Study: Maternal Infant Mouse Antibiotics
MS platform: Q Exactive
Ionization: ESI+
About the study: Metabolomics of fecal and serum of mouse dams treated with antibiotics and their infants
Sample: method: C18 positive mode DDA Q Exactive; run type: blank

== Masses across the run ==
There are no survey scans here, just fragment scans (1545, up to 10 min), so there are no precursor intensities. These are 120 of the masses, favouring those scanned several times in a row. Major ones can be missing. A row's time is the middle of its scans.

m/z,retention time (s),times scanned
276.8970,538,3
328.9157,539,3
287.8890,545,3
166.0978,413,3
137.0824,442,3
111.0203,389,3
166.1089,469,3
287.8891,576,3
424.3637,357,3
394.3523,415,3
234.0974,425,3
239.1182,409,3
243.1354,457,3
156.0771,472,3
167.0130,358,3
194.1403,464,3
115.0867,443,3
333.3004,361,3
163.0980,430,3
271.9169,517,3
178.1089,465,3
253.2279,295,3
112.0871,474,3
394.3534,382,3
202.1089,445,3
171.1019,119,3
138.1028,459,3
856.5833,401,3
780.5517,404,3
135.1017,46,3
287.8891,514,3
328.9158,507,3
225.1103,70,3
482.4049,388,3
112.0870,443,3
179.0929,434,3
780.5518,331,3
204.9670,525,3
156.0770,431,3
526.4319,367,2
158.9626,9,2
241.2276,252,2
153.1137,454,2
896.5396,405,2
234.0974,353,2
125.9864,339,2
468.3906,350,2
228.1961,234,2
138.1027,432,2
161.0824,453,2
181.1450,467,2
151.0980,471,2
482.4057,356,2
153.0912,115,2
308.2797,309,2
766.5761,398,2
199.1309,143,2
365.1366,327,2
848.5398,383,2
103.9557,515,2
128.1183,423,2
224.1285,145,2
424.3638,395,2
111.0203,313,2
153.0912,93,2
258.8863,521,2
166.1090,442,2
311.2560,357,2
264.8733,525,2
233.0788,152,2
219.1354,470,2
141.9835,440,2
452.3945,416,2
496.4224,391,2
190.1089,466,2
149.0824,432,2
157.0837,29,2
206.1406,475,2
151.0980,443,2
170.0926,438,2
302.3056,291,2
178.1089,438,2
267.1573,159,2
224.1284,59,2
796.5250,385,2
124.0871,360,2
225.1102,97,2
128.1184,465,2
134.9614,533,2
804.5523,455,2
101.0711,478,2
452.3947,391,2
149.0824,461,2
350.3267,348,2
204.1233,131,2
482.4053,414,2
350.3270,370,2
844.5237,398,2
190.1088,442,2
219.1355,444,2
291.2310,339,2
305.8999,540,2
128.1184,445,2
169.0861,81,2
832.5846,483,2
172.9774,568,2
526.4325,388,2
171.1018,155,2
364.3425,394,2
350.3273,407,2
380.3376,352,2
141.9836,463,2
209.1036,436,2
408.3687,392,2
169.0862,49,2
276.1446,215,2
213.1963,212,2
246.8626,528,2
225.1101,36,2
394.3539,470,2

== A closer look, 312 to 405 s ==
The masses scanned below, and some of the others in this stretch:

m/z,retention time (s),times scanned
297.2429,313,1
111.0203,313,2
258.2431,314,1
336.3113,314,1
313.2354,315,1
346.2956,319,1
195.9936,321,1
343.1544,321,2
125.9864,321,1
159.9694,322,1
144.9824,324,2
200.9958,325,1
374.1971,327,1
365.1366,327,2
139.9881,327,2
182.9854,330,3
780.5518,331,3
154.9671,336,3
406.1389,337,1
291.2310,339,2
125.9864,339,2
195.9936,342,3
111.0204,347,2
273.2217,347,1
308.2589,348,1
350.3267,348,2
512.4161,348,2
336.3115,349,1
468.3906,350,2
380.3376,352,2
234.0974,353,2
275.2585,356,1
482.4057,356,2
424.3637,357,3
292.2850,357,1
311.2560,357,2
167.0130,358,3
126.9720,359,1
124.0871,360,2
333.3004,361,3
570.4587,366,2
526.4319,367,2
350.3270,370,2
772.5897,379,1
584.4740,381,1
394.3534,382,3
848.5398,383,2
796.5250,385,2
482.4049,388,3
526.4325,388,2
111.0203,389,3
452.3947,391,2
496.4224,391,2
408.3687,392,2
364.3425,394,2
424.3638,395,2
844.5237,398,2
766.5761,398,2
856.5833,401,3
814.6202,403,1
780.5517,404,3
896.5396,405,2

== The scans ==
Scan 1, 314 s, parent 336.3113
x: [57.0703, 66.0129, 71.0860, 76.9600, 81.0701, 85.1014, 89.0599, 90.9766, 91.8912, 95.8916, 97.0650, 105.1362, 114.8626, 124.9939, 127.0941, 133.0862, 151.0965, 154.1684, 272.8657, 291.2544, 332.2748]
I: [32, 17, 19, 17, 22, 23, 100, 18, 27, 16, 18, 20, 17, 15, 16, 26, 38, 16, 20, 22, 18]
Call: [M+NH4]+ of C18H38O4; probably Triethylene Glycol Monododecyl Ether, CCCCCCCCCCCCOCCOCCOCCO or a near isomer. Confidence 0.81.
Peak assignments:
57.0703: C4H9+
71.0860: C5H11+
81.0701: C6H9+
85.1014: C6H13+
97.0650: C6H9O+
151.0965: C6H15O4+
291.2544: C16H35O4+ loss of C2H7N

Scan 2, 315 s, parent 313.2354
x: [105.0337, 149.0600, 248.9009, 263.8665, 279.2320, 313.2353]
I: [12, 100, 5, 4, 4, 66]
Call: Composition C16H34NaO4+; not identified further. Another ion of the same compound would help confirm this.

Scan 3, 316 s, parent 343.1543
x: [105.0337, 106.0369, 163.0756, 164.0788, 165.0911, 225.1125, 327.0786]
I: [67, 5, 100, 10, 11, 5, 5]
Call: Tentatively Di(propylene glycol) dibenzoate, CC(COCC(C)OC(=O)c1ccccc1)OC(=O)c1ccccc1 (C20H22O5, [M+H]+). Confidence 0.60. Likely class: Benzene and substituted derivatives.
Peak assignments:
105.0337: C7H5O+
163.0756: C10H11O2+
165.0911: C10H13O2+
225.1125: C12H17O4+
Possible structures for C20H22O5 [M+H]+ (probability):
Di(propylene glycol) dibenzoate, CC(COCC(C)OC(=O)c1ccccc1)OC(=O)c1ccccc1 (0.60)
2-(2-benzoyloxypropoxy)propyl benzoate, CC(COC(=O)c1ccccc1)OCC(C)OC(=O)c1ccccc1 (0.11)
3-(3-benzoyloxypropoxy)propyl benzoate, O=C(OCCCOCCCOC(=O)c1ccccc1)c1ccccc1 (0.10)
2-(1-benzoyloxypropan-2-yloxy)propyl benzoate, CC(COC(=O)c1ccccc1)OC(C)COC(=O)c1ccccc1 (0.09)
other (0.10)

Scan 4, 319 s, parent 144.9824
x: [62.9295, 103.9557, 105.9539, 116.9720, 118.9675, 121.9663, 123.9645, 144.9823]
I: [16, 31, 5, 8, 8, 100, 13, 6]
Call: Reads as inorganic or metal-containing ion. Confidence 0.80.

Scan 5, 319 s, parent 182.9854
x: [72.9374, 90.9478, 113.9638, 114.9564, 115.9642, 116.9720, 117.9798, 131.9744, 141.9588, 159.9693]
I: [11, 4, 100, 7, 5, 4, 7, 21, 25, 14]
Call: Reads as inorganic or metal-containing ion. Confidence 0.80.

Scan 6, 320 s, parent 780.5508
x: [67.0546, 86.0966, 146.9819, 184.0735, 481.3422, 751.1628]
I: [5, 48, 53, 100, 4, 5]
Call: Probably PC 36:5, C44H78NO8P, as [M+H]+. Confidence 0.79.
Peak assignments:
67.0546: C5H7+
86.0966: C5H12N+
184.0735: C5H15NO4P+

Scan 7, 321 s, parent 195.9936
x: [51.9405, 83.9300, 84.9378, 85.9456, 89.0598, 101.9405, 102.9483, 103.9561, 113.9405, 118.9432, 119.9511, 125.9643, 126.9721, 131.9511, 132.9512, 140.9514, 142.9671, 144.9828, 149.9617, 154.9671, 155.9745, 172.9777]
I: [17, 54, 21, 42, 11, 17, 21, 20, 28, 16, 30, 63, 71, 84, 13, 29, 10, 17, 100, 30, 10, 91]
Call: Reads as inorganic or metal-containing ion. Confidence 0.80.

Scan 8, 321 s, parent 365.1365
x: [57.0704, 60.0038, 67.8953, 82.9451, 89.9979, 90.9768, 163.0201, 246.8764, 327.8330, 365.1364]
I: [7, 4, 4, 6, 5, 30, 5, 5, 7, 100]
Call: Composition C20H22NaO5+; not identified further. Another ion of the same compound would help confirm this.

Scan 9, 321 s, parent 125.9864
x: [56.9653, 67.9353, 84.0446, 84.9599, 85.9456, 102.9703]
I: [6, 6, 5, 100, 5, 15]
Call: Probably not a sample metabolite as such: calcium adduct ion, CaC3H4NO2+. Confidence 0.65.

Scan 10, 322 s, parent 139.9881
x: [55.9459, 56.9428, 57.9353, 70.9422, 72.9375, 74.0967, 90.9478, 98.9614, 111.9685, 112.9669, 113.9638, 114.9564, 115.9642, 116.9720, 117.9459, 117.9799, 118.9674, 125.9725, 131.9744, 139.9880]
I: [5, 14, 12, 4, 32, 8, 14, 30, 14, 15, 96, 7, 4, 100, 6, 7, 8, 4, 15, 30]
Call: Reads as inorganic or metal-containing ion. Confidence 0.80.

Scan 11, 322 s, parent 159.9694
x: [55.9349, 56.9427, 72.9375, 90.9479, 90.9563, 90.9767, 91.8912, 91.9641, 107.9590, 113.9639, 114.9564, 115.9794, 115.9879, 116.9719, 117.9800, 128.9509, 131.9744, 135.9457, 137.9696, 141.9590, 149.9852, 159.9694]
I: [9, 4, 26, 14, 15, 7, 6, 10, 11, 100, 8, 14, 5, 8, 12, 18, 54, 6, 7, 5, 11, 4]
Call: Reads as inorganic or metal-containing ion. Confidence 0.80.

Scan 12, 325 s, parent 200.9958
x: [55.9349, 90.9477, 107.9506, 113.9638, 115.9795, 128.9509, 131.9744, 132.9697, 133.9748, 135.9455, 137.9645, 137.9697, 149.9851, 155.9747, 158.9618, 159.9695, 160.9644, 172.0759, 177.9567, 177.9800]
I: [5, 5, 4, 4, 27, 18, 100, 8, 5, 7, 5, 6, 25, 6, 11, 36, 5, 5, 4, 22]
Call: Reads as inorganic or metal-containing ion. Confidence 0.80.

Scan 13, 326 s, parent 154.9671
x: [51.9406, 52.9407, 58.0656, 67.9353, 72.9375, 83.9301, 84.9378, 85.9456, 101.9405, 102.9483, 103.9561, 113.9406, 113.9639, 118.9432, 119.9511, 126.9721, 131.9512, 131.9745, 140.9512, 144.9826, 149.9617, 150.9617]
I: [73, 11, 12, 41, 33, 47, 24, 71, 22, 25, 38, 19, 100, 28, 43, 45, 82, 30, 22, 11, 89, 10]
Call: Reads as inorganic or metal-containing ion. Confidence 0.80.

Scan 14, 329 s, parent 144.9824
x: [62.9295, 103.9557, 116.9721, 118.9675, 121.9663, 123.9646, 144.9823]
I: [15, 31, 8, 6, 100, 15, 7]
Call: Reads as inorganic or metal-containing ion. Confidence 0.80.

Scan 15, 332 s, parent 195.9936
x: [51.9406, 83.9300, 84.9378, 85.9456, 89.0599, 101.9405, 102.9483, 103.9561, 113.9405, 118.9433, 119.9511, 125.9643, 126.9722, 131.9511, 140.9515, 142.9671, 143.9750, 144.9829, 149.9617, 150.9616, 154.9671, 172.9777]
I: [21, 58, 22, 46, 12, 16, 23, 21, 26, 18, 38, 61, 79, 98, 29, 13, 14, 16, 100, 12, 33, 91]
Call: Reads as inorganic or metal-containing ion. Confidence 0.80.

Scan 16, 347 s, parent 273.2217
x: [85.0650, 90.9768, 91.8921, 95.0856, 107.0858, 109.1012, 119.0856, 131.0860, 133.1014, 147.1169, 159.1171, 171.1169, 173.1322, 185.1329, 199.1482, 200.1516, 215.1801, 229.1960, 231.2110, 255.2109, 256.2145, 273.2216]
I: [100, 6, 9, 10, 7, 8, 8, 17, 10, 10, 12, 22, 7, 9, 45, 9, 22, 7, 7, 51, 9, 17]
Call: Composition C19H29O+; not identified further. Confidence 1.00.
Peak assignments:
85.0650: C5H9O+
95.0856: C7H11+
107.0858: C8H11+
109.1012: C8H13+
119.0856: C9H11+
131.0860: C10H11+
133.1014: C10H13+
147.1169: C11H15+
159.1171: C12H15+
171.1169: C13H15+
173.1322: C13H17+
185.1329: C14H17+ loss of C5H12O
199.1482: C15H19+ loss of C4H10O
215.1801: C16H23+ loss of C3H6O
229.1960: C17H25+ loss of C2H4O
231.2110: C17H27+ loss of C2H2O
255.2109: C19H27+ loss of H2O
273.2216: precursor

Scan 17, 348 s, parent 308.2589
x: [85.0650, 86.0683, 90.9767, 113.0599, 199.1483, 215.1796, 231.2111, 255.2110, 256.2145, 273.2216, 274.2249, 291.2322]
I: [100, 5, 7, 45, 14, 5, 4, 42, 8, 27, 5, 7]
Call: C19H34NO2+; most likely C19H30O2 as [M+NH4]+. No structure assigned. Confidence 0.95.
Peak assignments:
85.0650: C5H9O+
113.0599: C6H9O2+
215.1796: C16H23+
231.2111: C17H27+ loss of C2H7NO2
255.2110: C19H27+ loss of 2 H2O + NH3
273.2216: C19H29O+ loss of H2O + NH3
291.2322: C19H31O2+ loss of NH3
Possible structures for C19H30O2 [M+NH4]+ (probability):
Androsterone, CC12CCC3C(CCC4CC(O)CCC43C)C1CCC2=O (0.11)
3-Hydroxyandrostan-16-one, CC12CCC3C(CCC4CC(O)CCC43C)C1CC(=O)C2 (0.11)
other (0.78)

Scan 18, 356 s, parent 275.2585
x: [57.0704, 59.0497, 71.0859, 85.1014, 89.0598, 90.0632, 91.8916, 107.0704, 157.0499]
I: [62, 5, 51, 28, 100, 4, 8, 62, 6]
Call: Composition C16H35O3+; not identified further. Confidence 1.00. Likely class: Organooxygen compounds.
Peak assignments:
57.0704: C4H9+
59.0497: C3H7O+
71.0859: C5H11+
85.1014: C6H13+
107.0704: C4H11O3+

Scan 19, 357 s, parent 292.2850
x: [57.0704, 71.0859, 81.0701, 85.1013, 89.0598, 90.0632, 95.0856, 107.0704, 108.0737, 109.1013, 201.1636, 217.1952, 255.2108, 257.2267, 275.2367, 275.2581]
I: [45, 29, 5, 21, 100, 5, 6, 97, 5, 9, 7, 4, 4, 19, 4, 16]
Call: [M+NH4]+ of C16H34O3; a weak lead is 2-(2-dodecoxyethoxy)ethanol, CCCCCCCCCCCCOCCOCCO or something close to it. Confidence 0.56. Likely class: Organooxygen compounds.
Peak assignments:
57.0704: C4H9+
71.0859: C5H11+
81.0701: C6H9+
85.1013: C6H13+
95.0856: C7H11+
107.0704: C4H11O3+
109.1013: C8H13+
275.2581: C16H35O3+ loss of NH3

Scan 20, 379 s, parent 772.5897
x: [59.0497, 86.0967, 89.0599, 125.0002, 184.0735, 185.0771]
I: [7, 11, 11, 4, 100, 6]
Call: Composition C43H83NO8P+; not identified further. Confidence 1.00.
Peak assignments:
59.0497: C3H7O+
86.0967: C5H12N+
125.0002: C2H6O4P+
184.0735: C5H15NO4P+

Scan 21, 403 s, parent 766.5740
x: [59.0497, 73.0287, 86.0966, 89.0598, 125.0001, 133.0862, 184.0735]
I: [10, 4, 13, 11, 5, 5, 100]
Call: [M+H]+ of PC O-36:5, C44H80NO7P (rule-based lipid annotation).
Peak assignments:
59.0497: C3H7O+
73.0287: C3H5O2+
86.0966: C5H12N+
125.0001: C2H6O4P+
184.0735: C5H15NO4P+

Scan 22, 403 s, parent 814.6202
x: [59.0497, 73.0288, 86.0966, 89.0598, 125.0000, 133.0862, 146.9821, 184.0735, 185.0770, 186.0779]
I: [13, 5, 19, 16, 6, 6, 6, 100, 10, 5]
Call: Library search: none. No formula scored well. By mass alone: 133.0862 C6H13O3+, 89.0598 C4H9O2+, 86.0966 C5H12N+, 59.0497 C3H7O+.

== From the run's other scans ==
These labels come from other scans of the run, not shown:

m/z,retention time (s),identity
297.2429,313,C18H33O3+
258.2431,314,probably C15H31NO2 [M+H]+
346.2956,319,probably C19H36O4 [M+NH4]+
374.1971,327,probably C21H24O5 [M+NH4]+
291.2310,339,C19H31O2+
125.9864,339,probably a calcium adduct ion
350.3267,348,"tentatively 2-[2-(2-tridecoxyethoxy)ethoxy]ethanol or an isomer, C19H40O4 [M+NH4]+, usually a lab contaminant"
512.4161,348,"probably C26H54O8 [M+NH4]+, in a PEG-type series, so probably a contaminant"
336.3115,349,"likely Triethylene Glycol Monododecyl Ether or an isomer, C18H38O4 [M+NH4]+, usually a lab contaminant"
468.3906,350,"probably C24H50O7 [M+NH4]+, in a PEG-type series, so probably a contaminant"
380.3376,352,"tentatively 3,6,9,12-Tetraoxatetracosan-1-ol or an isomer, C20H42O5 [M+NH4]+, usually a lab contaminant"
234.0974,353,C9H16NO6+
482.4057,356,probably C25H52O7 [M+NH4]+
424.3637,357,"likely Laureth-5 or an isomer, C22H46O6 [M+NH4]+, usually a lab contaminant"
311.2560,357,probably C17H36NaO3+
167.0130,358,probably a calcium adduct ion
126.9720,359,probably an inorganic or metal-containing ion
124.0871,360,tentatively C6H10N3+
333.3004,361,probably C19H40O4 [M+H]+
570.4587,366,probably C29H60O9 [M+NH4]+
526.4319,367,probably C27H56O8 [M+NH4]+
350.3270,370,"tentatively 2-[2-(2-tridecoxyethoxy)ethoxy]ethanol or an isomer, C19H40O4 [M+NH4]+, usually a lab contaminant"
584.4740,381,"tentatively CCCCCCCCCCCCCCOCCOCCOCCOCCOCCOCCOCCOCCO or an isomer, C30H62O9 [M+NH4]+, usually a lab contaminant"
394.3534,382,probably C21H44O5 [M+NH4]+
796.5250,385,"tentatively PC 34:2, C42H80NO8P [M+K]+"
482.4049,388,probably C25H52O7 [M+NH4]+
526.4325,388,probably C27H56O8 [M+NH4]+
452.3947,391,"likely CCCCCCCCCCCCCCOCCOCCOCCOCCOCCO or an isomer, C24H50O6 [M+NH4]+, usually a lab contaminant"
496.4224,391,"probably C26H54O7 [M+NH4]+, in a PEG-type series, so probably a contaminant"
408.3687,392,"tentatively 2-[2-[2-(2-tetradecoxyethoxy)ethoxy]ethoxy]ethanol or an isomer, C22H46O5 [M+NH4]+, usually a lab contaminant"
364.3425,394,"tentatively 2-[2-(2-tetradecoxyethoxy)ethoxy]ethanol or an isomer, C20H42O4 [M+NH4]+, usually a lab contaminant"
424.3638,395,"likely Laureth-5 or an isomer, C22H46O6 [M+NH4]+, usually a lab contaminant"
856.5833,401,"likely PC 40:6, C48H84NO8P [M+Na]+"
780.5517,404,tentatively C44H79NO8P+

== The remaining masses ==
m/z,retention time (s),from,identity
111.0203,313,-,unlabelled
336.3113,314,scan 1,"likely Triethylene Glycol Monododecyl Ether or an isomer, C18H38O4 [M+NH4]+, usually a lab contaminant"
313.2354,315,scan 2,probably C16H34NaO4+
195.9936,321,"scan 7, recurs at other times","probably an inorganic or metal-containing ion (perhaps background, or a peak's tail)"
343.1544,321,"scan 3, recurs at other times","tentatively Di(propylene glycol) dibenzoate, C20H22O5 [M+H]+, usually a lab contaminant (perhaps background, or a peak's tail)"
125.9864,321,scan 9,probably a calcium adduct ion
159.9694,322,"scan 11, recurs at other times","probably an inorganic or metal-containing ion (perhaps background, or a peak's tail)"
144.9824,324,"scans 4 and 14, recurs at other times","probably an inorganic or metal-containing ion (perhaps background, or a peak's tail)"
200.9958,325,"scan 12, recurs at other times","probably an inorganic or metal-containing ion (perhaps background, or a peak's tail)"
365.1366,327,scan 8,probably C20H22NaO5+
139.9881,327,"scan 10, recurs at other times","probably an inorganic or metal-containing ion (perhaps background, or a peak's tail)"
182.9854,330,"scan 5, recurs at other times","probably an inorganic or metal-containing ion (perhaps background, or a peak's tail)"
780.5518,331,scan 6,"likely PC 36:5, C44H78NO8P [M+H]+"
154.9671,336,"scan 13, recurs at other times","probably an inorganic or metal-containing ion (perhaps background, or a peak's tail)"
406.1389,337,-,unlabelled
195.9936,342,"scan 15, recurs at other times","probably an inorganic or metal-containing ion (perhaps background, or a peak's tail)"
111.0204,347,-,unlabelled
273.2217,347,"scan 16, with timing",probably [M+H-H2O]+ of the molecule that gives 308.2589 (C19H30O2)
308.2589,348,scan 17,probably C19H30O2 [M+NH4]+
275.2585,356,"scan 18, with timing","probably [M+H]+ of the molecule that gives 292.2850 (tentatively 2-(2-dodecoxyethoxy)ethanol or an isomer), usually a lab contaminant"
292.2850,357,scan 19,"tentatively 2-(2-dodecoxyethoxy)ethanol or an isomer, C16H34O3 [M+NH4]+, usually a lab contaminant"
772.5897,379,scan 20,C43H83NO8P+
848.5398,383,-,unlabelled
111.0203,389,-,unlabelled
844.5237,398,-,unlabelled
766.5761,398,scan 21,"PC O-36:5, C44H80NO7P [M+H]+"
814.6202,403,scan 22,unlabelled
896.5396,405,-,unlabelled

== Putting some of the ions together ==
- At 348 s, 2 masses probably come from one molecule, C19H30O2: 308.2589 [M+NH4]+ and 273.2217 [M+H-H2O]+.
- At 357 s, 2 masses probably come from one molecule, tentatively 2-(2-dodecoxyethoxy)ethanol or an isomer (C16H34O3), usually a lab contaminant: 292.2850 [M+NH4]+ and 275.2585 [M+H]+.